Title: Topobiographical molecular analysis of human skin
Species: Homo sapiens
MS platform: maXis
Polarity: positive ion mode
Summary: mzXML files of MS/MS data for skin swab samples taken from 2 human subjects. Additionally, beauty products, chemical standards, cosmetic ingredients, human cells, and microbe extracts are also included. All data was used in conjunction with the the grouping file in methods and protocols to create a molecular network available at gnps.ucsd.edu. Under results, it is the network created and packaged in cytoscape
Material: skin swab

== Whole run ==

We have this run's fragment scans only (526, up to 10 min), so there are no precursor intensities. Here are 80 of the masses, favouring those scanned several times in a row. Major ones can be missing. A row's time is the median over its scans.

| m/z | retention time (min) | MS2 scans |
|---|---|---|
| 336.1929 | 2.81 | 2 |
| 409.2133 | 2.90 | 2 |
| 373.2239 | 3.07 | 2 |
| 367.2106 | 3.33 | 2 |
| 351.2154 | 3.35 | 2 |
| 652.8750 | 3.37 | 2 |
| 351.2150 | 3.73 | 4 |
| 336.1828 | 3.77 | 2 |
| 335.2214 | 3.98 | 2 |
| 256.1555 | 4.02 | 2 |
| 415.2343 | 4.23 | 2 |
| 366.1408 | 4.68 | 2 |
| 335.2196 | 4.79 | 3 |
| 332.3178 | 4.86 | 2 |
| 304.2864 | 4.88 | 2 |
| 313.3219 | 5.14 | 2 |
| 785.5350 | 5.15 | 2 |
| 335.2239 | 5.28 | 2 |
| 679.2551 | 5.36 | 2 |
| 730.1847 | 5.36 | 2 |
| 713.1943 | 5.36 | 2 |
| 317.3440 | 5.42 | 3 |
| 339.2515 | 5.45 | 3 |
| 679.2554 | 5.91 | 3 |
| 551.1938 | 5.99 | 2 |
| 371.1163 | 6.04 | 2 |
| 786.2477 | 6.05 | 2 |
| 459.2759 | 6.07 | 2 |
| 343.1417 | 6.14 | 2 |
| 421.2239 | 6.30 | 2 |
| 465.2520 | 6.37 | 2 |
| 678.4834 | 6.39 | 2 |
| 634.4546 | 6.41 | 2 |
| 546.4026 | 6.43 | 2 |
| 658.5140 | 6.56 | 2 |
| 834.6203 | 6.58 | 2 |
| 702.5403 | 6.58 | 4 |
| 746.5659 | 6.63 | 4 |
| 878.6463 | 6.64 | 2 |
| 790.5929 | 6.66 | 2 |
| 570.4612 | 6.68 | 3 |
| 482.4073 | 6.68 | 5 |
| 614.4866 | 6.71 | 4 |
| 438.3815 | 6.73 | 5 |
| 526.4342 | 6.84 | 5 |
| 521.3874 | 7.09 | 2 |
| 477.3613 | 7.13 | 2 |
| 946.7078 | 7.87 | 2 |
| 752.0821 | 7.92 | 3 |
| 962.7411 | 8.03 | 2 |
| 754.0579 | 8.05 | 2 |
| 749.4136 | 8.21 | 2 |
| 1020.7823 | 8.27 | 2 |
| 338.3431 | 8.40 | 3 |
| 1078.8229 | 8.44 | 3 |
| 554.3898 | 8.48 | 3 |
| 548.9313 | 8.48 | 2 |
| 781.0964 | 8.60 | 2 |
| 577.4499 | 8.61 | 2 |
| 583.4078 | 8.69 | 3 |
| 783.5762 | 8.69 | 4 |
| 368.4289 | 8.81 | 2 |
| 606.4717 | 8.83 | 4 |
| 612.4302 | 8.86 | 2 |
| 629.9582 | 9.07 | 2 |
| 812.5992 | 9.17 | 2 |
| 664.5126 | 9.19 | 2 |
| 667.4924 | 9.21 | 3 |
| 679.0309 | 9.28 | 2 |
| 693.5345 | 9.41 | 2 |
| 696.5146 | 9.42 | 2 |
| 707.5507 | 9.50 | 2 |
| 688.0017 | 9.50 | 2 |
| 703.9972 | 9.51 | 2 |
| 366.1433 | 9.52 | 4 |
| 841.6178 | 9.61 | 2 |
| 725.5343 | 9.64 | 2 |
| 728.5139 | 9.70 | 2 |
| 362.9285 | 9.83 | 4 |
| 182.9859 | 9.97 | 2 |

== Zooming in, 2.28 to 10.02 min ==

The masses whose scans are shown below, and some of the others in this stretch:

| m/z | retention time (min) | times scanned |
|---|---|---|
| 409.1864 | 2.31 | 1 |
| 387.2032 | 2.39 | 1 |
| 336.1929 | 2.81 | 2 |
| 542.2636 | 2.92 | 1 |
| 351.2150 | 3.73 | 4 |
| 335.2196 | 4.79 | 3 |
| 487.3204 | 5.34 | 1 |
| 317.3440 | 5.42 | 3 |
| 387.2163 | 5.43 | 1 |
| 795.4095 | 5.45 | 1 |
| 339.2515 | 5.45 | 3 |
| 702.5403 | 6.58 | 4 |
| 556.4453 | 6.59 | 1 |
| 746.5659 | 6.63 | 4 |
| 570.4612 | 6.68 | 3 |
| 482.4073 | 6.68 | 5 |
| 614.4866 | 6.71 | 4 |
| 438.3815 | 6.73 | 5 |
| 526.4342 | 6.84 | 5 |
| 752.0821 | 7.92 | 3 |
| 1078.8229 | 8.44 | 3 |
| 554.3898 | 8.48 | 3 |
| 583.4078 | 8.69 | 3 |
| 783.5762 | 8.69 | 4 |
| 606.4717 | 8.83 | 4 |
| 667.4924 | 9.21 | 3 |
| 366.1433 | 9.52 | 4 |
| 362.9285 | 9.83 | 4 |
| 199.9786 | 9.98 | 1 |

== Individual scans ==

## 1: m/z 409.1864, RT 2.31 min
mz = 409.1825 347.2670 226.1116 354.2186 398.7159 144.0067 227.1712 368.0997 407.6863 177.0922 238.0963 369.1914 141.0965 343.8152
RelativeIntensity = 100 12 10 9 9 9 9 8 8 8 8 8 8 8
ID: Tentative composition C19H30NaO8+. Another ion of the same compound would help confirm this.

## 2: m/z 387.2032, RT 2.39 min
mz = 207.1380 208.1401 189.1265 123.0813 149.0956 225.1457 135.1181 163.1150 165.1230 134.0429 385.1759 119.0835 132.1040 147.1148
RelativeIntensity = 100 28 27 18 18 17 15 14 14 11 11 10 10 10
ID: Likely formula C19H30O8 ([M+H]+, ion C19H31O8+). Confidence 0.72.
Peak assignments:
- 225.1457 = C13H21O3+
- 207.1380 = C13H19O2+
- 189.1265 = C13H17O+
- 149.0956 = C10H13O+
- 147.1148 = C11H15+
- 123.0813 = C8H11O+
- 119.0835 = C9H11+
Structure candidates for C19H30O8 [M+H]+, most likely first:
- Citroside A, CC(=O)C=C=C1C(C)(C)CC(O)CC1(C)OC1OC(CO)C(O)C(O)C1O (13%)
- CC(=O)C=CC12OC1(C)CC(OC1OC(CO)C(O)C(O)C1O)CC2(C)C (6%)
- CC1=CC(=O)CC(C)(C)C1=CC(O)C(C)OC1OC(CO)C(O)C(O)C1O (4%)
- other (77%)

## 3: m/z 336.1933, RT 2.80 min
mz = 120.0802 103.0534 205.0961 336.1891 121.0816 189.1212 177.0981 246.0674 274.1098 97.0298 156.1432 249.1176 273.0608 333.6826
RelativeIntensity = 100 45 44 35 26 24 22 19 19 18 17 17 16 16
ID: Tentative composition C17H26N3O4+. Confidence 0.51.
Peak assignments:
- 336.1891 = C17H26N3O4+ precursor
- 205.0961 = C11H13N2O2+
- 189.1212 = C8H17N2O3+
- 120.0802 = C8H10N+
- 103.0534 = C8H7+
Structure candidates for C17H25N3O4 [M+H]+, most likely first:
- Phe-Gly-Leu, CC(C)CC(NC(=O)CNC(=O)C(N)Cc1ccccc1)C(=O)O (24%)
- Gly-Phe-Leu, CC(C)CC(NC(=O)C(Cc1ccccc1)NC(=O)CN)C(=O)O (7%)
- Phe-Gly-Ile, CCC(C)C(NC(=O)CNC(=O)C(N)Cc1ccccc1)C(=O)O (6%)
- Gly-Phe-Ile, CCC(C)C(NC(=O)C(Cc1ccccc1)NC(=O)CN)C(=O)O (3%)
- other (60%)

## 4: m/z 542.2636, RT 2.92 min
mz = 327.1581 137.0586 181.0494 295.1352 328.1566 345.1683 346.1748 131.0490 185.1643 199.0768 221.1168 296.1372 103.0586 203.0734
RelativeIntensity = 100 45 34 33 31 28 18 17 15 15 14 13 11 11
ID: Tentative composition C26H40NO11+. Confidence 0.59.
Peak assignments:
- 345.1683 = C20H25O5+
- 328.1566 = C12H26NO9+
- 295.1352 = C12H23O8+
- 221.1168 = C13H17O3+
- 181.0494 = C9H9O4+
- 137.0586 = C8H9O2+
- 131.0490 = C9H7O+

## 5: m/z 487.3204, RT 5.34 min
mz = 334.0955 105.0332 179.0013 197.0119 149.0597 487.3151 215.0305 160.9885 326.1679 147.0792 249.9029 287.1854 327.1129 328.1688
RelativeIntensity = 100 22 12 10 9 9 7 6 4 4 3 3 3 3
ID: Tentative composition C24H48NaO8+. Another ion of the same compound would help confirm this. Some main peaks are unassigned, so the spectrum may be mixed.

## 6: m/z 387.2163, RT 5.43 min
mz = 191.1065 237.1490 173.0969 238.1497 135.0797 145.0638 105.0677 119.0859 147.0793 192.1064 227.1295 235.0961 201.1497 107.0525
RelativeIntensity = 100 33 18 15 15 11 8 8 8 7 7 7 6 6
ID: Likely CCOCC(O)COc1ccc(C(C)(C)c2ccc(OCC3CO3)cc2)cc1 (C23H30O5, [M+H]+). Confidence 0.71.
Peak assignments:
- 237.1490 = C14H21O3+ (piece *C(C)(C)c1ccc(OCC(O)COCC)cc1)
- 235.0961 = C13H15O4+
- 201.1497 = C11H21O3+
- 191.1065 = C12H15O2+ (piece *C(C)(C)c1ccc(OCC2CO2)cc1)
- 173.0969 = C12H13O+
- 147.0793 = C10H11O+
- 145.0638 = C10H9O+
- 135.0797 = C9H11O+
- 119.0859 = C9H11+
- 105.0677 = C8H9+
Structure candidates for C23H30O5 [M+H]+, most likely first:
- CCOCC(O)COc1ccc(C(C)(C)c2ccc(OCC3CO3)cc2)cc1 (71%)
- other (29%)

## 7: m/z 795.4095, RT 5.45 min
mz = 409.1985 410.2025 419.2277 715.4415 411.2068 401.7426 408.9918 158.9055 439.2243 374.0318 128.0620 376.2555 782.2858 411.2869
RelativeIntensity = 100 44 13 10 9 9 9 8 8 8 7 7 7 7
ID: Elutes with scan 6, and the two masses fit one molecule, C23H30O5, as [M+H]+ there and [2M+Na]+ here. [2M+Na]+ of C23H30O5; best candidate, uncertain: CCOCC(O)COc1ccc(C(C)(C)c2ccc(OCC3CO3)cc2)cc1. Another ion of the same compound would help confirm this. Confidence 0.64.

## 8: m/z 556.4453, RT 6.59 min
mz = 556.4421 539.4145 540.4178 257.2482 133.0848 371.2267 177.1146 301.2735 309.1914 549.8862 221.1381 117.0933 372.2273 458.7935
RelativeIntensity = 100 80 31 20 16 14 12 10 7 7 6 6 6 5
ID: [M+NH4]+ of C28H58O9; a weak lead is Octaethylene glycol monododecyl ether, CCCCCCCCCCCCOCCOCCOCCOCCOCCOCCOCCOCCO or something close to it. Confidence 0.63. Likely class: Organooxygen compounds.
Peak assignments:
- 556.4421 = C28H62NO9+ precursor
- 539.4145 = C28H59O9+ (loss of NH3)
- 371.2267 = C16H35O9+
- 301.2735 = C18H37O3+
- 257.2482 = C16H33O2+
- 221.1381 = C10H21O5+
- 133.0848 = C6H13O3+

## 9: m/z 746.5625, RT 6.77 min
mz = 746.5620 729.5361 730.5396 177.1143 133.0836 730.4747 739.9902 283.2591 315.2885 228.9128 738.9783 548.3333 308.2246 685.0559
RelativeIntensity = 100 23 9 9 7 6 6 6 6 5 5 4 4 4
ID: Tentative composition C37H80NO13+.

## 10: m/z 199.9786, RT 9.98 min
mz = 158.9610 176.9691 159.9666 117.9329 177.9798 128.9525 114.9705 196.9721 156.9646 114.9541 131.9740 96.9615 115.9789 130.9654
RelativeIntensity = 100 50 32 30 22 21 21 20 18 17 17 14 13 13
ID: Reads as inorganic or metal-containing ion. Confidence 0.80.

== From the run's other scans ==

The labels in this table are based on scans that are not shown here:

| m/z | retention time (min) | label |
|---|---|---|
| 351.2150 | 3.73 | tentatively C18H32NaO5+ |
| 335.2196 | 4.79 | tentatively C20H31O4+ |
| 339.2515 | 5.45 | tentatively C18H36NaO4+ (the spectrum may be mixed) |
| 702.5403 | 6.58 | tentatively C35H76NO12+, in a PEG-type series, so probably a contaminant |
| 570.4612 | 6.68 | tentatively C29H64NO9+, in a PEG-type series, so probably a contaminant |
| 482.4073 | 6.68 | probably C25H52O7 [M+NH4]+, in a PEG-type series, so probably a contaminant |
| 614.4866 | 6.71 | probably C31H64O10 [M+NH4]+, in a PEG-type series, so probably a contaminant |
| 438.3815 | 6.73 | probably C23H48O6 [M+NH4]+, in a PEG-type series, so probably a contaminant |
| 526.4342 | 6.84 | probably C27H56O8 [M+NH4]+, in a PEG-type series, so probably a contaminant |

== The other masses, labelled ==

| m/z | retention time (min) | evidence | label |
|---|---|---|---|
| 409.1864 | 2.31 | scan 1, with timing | probably [M+Na]+ of the molecule that gives 387.2032 (C19H30O8) |
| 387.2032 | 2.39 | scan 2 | probably C19H30O8 [M+H]+ |
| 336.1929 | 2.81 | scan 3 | tentatively C17H26N3O4+ |
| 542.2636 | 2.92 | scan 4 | tentatively C26H40NO11+ |
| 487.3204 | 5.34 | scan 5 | tentatively C24H48NaO8+ (the spectrum may be mixed) |
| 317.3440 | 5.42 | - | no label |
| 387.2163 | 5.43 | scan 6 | likely CCOCC(O)COc1ccc(C(C)(C)c2ccc(OCC3CO3)cc2)cc1, C23H30O5 [M+H]+ |
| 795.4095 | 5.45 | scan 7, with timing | probably [2M+Na]+ of the molecule that gives 387.2163 (likely CCOCC(O)COc1ccc(C(C)(C)c2ccc(OCC3CO3)cc2)cc1) |
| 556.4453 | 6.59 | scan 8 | tentatively Octaethylene glycol monododecyl ether or an isomer, C28H58O9 [M+NH4]+, usually a lab contaminant |
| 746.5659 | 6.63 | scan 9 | tentatively C37H80NO13+, in a PEG-type series, so probably a contaminant |
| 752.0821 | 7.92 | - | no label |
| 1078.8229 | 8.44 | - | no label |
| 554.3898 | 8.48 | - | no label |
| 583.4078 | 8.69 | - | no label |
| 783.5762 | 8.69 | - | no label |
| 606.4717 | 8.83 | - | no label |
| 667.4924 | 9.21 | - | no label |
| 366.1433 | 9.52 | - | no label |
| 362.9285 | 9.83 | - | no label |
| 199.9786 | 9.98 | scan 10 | probably an inorganic or metal-containing ion |

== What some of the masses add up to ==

- At 2.39 min, 2 masses probably come from one molecule, C19H30O8: 387.2032 [M+H]+ and 409.1864 [M+Na]+.
- At 5.43 min, 2 masses probably come from one molecule, likely CCOCC(O)COc1ccc(C(C)(C)c2ccc(OCC3CO3)cc2)cc1 (C23H30O5): 387.2163 [M+H]+ and 795.4095 [2M+Na]+.